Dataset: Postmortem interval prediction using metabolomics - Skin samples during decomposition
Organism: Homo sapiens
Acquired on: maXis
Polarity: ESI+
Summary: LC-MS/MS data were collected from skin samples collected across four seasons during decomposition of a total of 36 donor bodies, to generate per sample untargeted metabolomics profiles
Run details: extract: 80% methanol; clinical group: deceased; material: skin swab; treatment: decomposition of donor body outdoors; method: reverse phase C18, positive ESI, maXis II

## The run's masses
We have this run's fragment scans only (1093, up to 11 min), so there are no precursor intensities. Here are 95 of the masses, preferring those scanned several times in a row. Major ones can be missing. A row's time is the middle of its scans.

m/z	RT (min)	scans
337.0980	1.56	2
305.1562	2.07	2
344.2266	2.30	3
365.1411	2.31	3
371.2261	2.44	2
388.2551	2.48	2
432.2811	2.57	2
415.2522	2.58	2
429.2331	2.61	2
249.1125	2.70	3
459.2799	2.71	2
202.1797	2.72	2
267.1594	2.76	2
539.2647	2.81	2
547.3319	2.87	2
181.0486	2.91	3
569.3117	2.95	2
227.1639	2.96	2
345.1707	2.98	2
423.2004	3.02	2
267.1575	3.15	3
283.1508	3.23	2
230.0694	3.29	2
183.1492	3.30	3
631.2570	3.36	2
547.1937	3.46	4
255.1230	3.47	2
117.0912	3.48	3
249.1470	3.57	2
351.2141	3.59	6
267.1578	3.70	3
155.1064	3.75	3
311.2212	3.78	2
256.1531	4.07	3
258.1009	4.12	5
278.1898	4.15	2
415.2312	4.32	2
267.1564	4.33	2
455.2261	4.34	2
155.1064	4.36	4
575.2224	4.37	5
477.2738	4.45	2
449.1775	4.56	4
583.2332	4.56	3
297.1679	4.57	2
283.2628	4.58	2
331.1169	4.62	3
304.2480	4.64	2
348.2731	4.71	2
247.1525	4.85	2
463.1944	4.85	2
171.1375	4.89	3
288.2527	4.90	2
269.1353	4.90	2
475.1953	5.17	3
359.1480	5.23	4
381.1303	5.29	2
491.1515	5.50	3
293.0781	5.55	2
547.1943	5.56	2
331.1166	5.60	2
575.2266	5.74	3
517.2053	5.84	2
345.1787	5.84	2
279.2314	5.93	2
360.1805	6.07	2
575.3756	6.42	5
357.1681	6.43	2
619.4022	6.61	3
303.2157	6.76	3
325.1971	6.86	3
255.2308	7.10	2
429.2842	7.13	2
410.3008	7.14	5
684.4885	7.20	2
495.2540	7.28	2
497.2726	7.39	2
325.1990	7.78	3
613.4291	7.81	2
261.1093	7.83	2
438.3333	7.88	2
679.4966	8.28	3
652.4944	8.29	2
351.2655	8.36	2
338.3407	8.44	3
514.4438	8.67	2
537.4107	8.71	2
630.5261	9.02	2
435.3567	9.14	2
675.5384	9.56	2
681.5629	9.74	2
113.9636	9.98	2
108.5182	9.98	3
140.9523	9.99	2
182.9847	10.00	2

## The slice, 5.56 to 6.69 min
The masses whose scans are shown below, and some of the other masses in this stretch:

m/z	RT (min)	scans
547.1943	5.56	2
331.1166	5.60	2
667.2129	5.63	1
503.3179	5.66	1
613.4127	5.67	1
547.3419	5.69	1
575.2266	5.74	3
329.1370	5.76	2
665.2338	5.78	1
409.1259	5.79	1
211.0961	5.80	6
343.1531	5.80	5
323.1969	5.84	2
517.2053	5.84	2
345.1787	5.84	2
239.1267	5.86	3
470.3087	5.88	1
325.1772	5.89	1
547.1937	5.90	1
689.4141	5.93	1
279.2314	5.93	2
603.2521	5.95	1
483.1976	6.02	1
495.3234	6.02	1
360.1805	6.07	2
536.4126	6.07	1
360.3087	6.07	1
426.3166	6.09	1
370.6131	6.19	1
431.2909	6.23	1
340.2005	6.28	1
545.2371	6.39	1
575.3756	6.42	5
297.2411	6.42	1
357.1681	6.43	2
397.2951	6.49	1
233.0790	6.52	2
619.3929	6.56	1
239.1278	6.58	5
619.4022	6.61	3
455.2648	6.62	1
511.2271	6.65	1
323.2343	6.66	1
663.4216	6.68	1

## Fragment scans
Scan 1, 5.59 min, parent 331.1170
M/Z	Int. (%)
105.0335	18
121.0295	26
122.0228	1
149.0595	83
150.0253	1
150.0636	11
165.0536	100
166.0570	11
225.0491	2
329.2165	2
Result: C18H19O6+; most likely C18H18O6 as [M+H]+. No structure assigned. (p = 0.96). Class: Benzene and substituted derivatives.
Assigned peaks: m/z 105.0335 C7H5O+ | m/z 121.0295 C7H5O2+ | m/z 149.0595 C9H9O2+ | m/z 165.0536 C9H9O3+
Structure candidates for C18H18O6 [M+H]+, most likely first: O=C(OCCOCCOC(=O)c1ccc(O)cc1)c1ccccc1 (in silico) 15% | O=C(OCCOCCOC(=O)c1ccccc1O)c1ccccc1 (in silico) 3% | none of these 82%

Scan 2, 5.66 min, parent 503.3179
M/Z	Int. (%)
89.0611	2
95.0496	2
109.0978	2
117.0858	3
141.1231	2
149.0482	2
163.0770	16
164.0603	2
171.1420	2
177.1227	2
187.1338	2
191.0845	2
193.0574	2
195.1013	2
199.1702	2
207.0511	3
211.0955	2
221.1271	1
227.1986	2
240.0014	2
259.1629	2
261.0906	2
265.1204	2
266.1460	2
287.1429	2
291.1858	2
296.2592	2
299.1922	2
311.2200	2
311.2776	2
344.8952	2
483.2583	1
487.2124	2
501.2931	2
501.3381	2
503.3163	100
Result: Ion formula probably C26H48O7P+. This ion alone may not settle the call.

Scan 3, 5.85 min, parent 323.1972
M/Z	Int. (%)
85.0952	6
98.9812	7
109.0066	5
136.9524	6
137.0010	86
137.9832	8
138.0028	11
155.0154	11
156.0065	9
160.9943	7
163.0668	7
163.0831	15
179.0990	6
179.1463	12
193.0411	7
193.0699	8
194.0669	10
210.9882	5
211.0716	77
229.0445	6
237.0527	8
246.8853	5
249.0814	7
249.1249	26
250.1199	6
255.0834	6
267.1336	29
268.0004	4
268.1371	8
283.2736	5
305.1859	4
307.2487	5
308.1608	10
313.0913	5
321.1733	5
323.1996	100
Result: Tentatively butyl 3-dibutoxyphosphorylpropanoate, CCCCOC(=O)CCP(=O)(OCCCC)OCCCC (C15H31O5P, [M+H]+). (p = 0.68). Class: Organic phosphonic acids and derivatives. A better scan would help confirm this.
Assigned peaks: m/z 109.0066 C2H6O3P+ | m/z 137.0010 C3H6O4P+ | m/z 211.0716 C7H16O5P+ | m/z 249.1249 C11H22O4P+ | m/z 267.1336 C11H24O5P+ | m/z 305.1859 C15H30O4P+ | m/z 323.1996 C15H32O5P+ precursor
Structure candidates for C15H31O5P [M+H]+, most likely first: butyl 3-dibutoxyphosphorylpropanoate, CCCCOC(=O)CCP(=O)(OCCCC)OCCCC 68% | none of these 32%

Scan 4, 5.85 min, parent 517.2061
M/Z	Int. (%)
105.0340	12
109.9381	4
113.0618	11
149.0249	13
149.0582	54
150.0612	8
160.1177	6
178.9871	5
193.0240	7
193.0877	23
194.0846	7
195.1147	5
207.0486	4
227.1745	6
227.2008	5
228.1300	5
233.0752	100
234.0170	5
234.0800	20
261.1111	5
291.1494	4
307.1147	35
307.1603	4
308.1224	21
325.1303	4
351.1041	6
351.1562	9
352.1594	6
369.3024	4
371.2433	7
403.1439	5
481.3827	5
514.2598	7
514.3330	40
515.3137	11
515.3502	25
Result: Ion formula probably C27H33O10+. A better scan would help confirm this. Much of the strong signal is not assigned to this ion.

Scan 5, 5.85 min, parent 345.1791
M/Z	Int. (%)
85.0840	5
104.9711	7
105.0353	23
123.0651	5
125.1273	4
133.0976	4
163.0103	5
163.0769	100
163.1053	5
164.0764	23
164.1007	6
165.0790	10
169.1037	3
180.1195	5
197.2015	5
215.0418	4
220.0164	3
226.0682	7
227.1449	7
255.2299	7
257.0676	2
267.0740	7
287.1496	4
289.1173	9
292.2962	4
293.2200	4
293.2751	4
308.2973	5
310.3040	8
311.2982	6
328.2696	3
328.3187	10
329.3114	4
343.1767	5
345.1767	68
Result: Elutes with scan 3, and together they fit one molecule, C15H31O5P, as [M+H]+ there and [M+Na]+ here. Tentatively butyl 3-dibutoxyphosphorylpropanoate, CCCCOC(=O)CCP(=O)(OCCCC)OCCCC (C15H31O5P, [M+Na]+). (p = 0.68). Class: Organic phosphonic acids and derivatives. This ion alone may not settle the call.
Assigned peaks: m/z 104.9711 H3NaO3P+ | m/z 105.0353 C7H5O+ | m/z 163.0769 C10H11O2+ | m/z 289.1173 C11H23NaO5P+ | m/z 345.1767 C15H31NaO5P+ precursor

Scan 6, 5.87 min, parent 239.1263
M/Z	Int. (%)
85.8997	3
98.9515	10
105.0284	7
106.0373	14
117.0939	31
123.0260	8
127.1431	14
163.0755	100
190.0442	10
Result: C13H19O4+; most likely C13H18O4 as [M+H]+. No structure assigned. (p = 0.93). Class: Benzene and substituted derivatives. A better scan would help confirm this.
Assigned peaks: m/z 163.0755 C10H11O2+

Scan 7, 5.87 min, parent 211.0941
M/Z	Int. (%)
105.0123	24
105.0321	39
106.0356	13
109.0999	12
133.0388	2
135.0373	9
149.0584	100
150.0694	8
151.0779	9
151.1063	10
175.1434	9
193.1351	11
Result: Ion formula probably C11H15O4+. (p = 0.58).
Assigned peaks: m/z 105.0321 C7H5O+ | m/z 109.0999 C8H13+ | m/z 149.0584 C9H9O2+
Structure candidates for C11H14O4 [M+H]+, most likely first: 2-(2-Hydroxyethoxy)ethyl benzoate, O=C(OCCOCCO)c1ccccc1 46% | none of these 54%

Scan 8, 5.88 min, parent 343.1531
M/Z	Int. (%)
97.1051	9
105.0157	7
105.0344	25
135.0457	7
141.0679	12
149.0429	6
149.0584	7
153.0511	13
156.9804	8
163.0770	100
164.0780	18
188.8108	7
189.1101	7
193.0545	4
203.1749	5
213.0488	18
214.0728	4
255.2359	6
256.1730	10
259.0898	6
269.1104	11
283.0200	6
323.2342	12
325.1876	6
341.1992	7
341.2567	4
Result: Tentatively Di(propylene glycol) dibenzoate, CC(COCC(C)OC(=O)c1ccccc1)OC(=O)c1ccccc1 (C20H22O5, [M+H]+). (p = 0.52).
Assigned peaks: m/z 105.0344 C7H5O+ | m/z 135.0457 C8H7O2+ | m/z 149.0429 C5H9O5+ | m/z 149.0584 C9H9O2+ | m/z 163.0770 C10H11O2+ | m/z 189.1101 C9H17O4+
Structure candidates for C20H22O5 [M+H]+, most likely first: Di(propylene glycol) dibenzoate, CC(COCC(C)OC(=O)c1ccccc1)OC(=O)c1ccccc1 52% | 2-(2-benzoyloxypropoxy)propyl benzoate, CC(COC(=O)c1ccccc1)OCC(C)OC(=O)c1ccccc1 7% | 3-(3-benzoyloxypropoxy)propyl benzoate, O=C(OCCCOCCCOC(=O)c1ccccc1)c1ccccc1 6% | none of these 35%

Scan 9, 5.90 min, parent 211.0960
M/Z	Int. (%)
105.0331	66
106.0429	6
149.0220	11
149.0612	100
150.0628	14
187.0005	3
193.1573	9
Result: Likely 2-(2-Hydroxyethoxy)ethyl benzoate, O=C(OCCOCCO)c1ccccc1 (C11H14O4, [M+H]+). (p = 0.75). Class: Benzene and substituted derivatives.
Assigned peaks: m/z 105.0331 C7H5O+ benzoyl | m/z 149.0220 C8H5O3+ | m/z 149.0612 C9H9O2+ (*CCOC(=O)c1ccccc1)
Structure candidates for C11H14O4 [M+H]+, most likely first: 2-(2-Hydroxyethoxy)ethyl benzoate, O=C(OCCOCCO)c1ccccc1 75% | none of these 25%

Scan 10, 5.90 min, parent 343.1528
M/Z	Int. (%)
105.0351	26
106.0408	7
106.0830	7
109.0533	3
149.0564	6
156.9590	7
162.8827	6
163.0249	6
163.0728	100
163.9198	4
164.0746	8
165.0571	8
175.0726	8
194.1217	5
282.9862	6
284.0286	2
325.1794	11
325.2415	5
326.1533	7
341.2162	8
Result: Likely Di(propylene glycol) dibenzoate, CC(COCC(C)OC(=O)c1ccccc1)OC(=O)c1ccccc1 (C20H22O5, [M+H]+). Much of the strong signal is not assigned to this ion.

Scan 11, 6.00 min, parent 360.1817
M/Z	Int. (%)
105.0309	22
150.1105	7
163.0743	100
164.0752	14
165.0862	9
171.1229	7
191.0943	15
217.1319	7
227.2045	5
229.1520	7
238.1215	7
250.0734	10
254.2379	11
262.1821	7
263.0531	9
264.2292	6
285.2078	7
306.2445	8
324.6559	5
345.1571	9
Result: Likely Di(propylene glycol) dibenzoate, CC(COCC(C)OC(=O)c1ccccc1)OC(=O)c1ccccc1 or a close isomer (C20H22O5, [M+NH4]+). (p = 0.79). Class: Benzene and substituted derivatives. A better scan would help confirm this.
Assigned peaks: m/z 163.0743 C10H11O2+ | m/z 238.1215 C16H16NO+ | m/z 250.0734 C12H12NO5+ | m/z 262.1821 C16H24NO2+
Structure candidates for C20H22O5 [M+NH4]+, most likely first: Di(propylene glycol) dibenzoate, CC(COCC(C)OC(=O)c1ccccc1)OC(=O)c1ccccc1 46% | 2-(2-benzoyloxypropoxy)propyl benzoate, CC(COC(=O)c1ccccc1)OCC(C)OC(=O)c1ccccc1 19% | 2-(1-benzoyloxypropan-2-yloxy)propyl benzoate, CC(COC(=O)c1ccccc1)OC(C)COC(=O)c1ccccc1 9% | 3-(3-benzoyloxypropoxy)propyl benzoate, O=C(OCCCOCCCOC(=O)c1ccccc1)c1ccccc1 8% | none of these 18%

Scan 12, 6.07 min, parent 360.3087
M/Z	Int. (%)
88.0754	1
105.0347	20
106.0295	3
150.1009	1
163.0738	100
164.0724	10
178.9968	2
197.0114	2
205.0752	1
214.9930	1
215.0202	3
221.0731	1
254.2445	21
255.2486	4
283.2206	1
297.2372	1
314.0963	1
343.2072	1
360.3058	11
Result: Composition C20H42NO4+; not identified further. A better scan would help confirm this.

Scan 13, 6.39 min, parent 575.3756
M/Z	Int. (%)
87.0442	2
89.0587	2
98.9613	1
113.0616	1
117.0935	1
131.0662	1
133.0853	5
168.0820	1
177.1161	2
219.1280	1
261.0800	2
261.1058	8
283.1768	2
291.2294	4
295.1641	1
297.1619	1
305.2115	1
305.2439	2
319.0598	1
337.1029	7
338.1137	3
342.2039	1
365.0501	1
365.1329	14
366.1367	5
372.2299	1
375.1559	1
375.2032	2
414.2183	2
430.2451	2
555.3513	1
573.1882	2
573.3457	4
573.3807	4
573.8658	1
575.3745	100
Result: Small ions: 89.0587 C4H9O2+, 87.0442 C4H7O2+. No formula scored well. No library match.

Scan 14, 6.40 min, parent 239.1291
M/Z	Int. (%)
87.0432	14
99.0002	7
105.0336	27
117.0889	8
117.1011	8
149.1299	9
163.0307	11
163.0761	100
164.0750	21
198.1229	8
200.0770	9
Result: C13H19O4+; most likely C13H18O4 as [M+H]+. No structure assigned. (p = 0.93). Class: Benzene and substituted derivatives. A better scan would help confirm this.
Assigned peaks: m/z 87.0432 C4H7O2+ | m/z 105.0336 C7H5O+ | m/z 163.0761 C10H11O2+
Structure candidates for C13H18O4 [M+H]+, most likely first: 1-(2-hydroxypropoxy)propan-2-yl benzoate, CC(O)COCC(C)OC(=O)c1ccccc1 17% | 1-(1-hydroxypropan-2-yloxy)propan-2-yl benzoate, CC(CO)OCC(C)OC(=O)c1ccccc1 8% | 2-(2-hydroxypropoxy)propyl benzoate, CC(O)COC(C)COC(=O)c1ccccc1 8% | 3-(3-hydroxypropoxy)propyl benzoate, O=C(OCCCOCCCO)c1ccccc1 5% | 2-(1-hydroxypropan-2-yloxy)propyl benzoate, CC(CO)OC(C)COC(=O)c1ccccc1 4% | none of these 58%

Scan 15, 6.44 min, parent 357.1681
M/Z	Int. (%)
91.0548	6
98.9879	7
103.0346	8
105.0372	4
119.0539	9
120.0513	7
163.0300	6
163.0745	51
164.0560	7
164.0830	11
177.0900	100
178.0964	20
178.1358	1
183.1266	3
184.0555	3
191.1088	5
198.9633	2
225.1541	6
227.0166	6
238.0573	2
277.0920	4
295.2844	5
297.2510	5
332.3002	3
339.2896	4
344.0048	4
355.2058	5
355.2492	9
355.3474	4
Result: C21H25O5+; most likely C21H24O5 as [M+H]+. No structure assigned. A better scan would help confirm this. (p = 0.75).
Assigned peaks: m/z 91.0548 C7H7+ | m/z 163.0745 C10H11O2+ | m/z 177.0900 C11H13O2+ | m/z 191.1088 C12H15O2+
Structure candidates, most likely first: 3-(3-benzoyloxypropoxy)propyl 4-methylbenzoate, Cc1ccc(C(=O)OCCCOCCCOC(=O)c2ccccc2)cc1 as [M+H]+ 11% | Hexahydrocurcumin, COc1cc(CCC(=O)CC(O)CCc2ccc(O)c(OC)c2)ccc1O as [M+H-H2O]+ 6% | none of these 83%

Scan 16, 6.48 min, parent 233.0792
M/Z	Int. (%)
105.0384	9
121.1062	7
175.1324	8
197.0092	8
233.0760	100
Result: Ion formula probably C11H14NaO4+. This ion alone may not settle the call.

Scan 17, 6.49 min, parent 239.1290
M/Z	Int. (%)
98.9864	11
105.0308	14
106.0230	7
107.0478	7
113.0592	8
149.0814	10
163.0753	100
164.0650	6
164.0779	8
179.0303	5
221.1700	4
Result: C13H19O4+; most likely C13H18O4 as [M+H]+. No structure assigned. (p = 0.87). Class: Benzene and substituted derivatives. A better scan would help confirm this.
Assigned peaks: m/z 107.0478 C7H7O+ | m/z 113.0592 C6H9O2+ | m/z 149.0814 C6H13O4+ | m/z 163.0753 C10H11O2+
Structure candidates for C13H18O4 [M+H]+, most likely first: 1-(2-hydroxypropoxy)propan-2-yl benzoate, CC(O)COCC(C)OC(=O)c1ccccc1 16% | 1-(1-hydroxypropan-2-yloxy)propan-2-yl benzoate, CC(CO)OCC(C)OC(=O)c1ccccc1 7% | 2-(2-hydroxypropoxy)propyl benzoate, CC(O)COC(C)COC(=O)c1ccccc1 7% | 3-(3-hydroxypropoxy)propyl benzoate, O=C(OCCCOCCCO)c1ccccc1 5% | 2-(1-hydroxypropan-2-yloxy)propyl benzoate, CC(CO)OC(C)COC(=O)c1ccccc1 4% | none of these 61%

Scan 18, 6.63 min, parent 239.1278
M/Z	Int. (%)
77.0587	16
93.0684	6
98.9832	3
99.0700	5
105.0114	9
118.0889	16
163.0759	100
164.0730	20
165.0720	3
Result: C13H19O4+; most likely C13H18O4 as [M+H]+. No structure assigned. (p = 0.93). Class: Benzene and substituted derivatives. A better scan would help confirm this.
Assigned peaks: m/z 77.0587 C3H9O2+ | m/z 93.0684 C7H9+ | m/z 163.0759 C10H11O2+

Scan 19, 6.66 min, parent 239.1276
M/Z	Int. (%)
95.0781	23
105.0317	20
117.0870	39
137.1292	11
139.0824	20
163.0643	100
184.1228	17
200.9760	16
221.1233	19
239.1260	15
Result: Ion formula probably C13H19O4+. A better scan would help confirm this. Much of the strong signal is not assigned to this ion.

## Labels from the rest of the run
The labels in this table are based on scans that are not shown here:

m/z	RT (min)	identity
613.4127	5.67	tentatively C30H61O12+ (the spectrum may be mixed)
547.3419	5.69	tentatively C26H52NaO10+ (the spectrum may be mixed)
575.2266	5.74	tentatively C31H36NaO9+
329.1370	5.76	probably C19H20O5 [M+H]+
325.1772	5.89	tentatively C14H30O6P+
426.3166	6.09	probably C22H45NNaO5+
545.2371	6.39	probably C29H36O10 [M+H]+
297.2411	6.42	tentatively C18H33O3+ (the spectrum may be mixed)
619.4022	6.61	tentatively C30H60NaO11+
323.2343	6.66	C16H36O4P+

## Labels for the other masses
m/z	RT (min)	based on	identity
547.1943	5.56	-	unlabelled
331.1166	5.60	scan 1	probably C18H18O6 [M+H]+
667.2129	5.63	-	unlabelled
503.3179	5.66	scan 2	tentatively C26H48O7P+
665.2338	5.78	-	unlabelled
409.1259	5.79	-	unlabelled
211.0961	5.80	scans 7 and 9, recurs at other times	likely 2-(2-Hydroxyethoxy)ethyl benzoate, C11H14O4 [M+H]+, usually a lab contaminant (perhaps background, or a peak's tail)
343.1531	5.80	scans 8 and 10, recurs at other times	likely Di(propylene glycol) dibenzoate, C20H22O5 [M+H]+ (the spectrum may be mixed), usually a lab contaminant (perhaps background, or a peak's tail)
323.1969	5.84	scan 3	tentatively butyl 3-dibutoxyphosphorylpropanoate, C15H31O5P [M+H]+, usually a lab contaminant
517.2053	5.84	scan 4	tentatively C27H33O10+ (the spectrum may be mixed)
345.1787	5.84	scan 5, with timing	probably [M+Na]+ of the molecule that gives 323.1969 (tentatively butyl 3-dibutoxyphosphorylpropanoate), usually a lab contaminant
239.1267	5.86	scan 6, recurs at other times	probably C13H18O4 [M+H]+ (perhaps background, or a peak's tail)
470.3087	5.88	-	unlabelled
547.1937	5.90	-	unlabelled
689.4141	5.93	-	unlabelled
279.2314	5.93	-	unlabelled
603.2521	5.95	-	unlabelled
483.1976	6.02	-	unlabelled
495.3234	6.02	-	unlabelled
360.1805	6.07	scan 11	likely Di(propylene glycol) dibenzoate or an isomer, C20H22O5 [M+NH4]+, usually a lab contaminant
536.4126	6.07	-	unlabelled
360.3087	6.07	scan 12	probably C20H42NO4+
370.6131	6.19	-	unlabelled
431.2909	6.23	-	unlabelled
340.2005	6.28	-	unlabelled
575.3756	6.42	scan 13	unlabelled
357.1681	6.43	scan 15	probably C21H24O5 [M+H]+
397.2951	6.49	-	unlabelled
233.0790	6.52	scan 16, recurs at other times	tentatively C11H14NaO4+ (perhaps background, or a peak's tail)
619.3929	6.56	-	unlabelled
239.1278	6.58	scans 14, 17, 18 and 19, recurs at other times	probably C13H18O4 [M+H]+ (perhaps background, or a peak's tail)
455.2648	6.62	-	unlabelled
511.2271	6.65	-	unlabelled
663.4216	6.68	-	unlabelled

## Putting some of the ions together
- At 5.84 min, 2 masses probably come from one molecule, tentatively butyl 3-dibutoxyphosphorylpropanoate (C15H31O5P), usually a lab contaminant: 323.1969 [M+H]+ and 345.1787 [M+Na]+.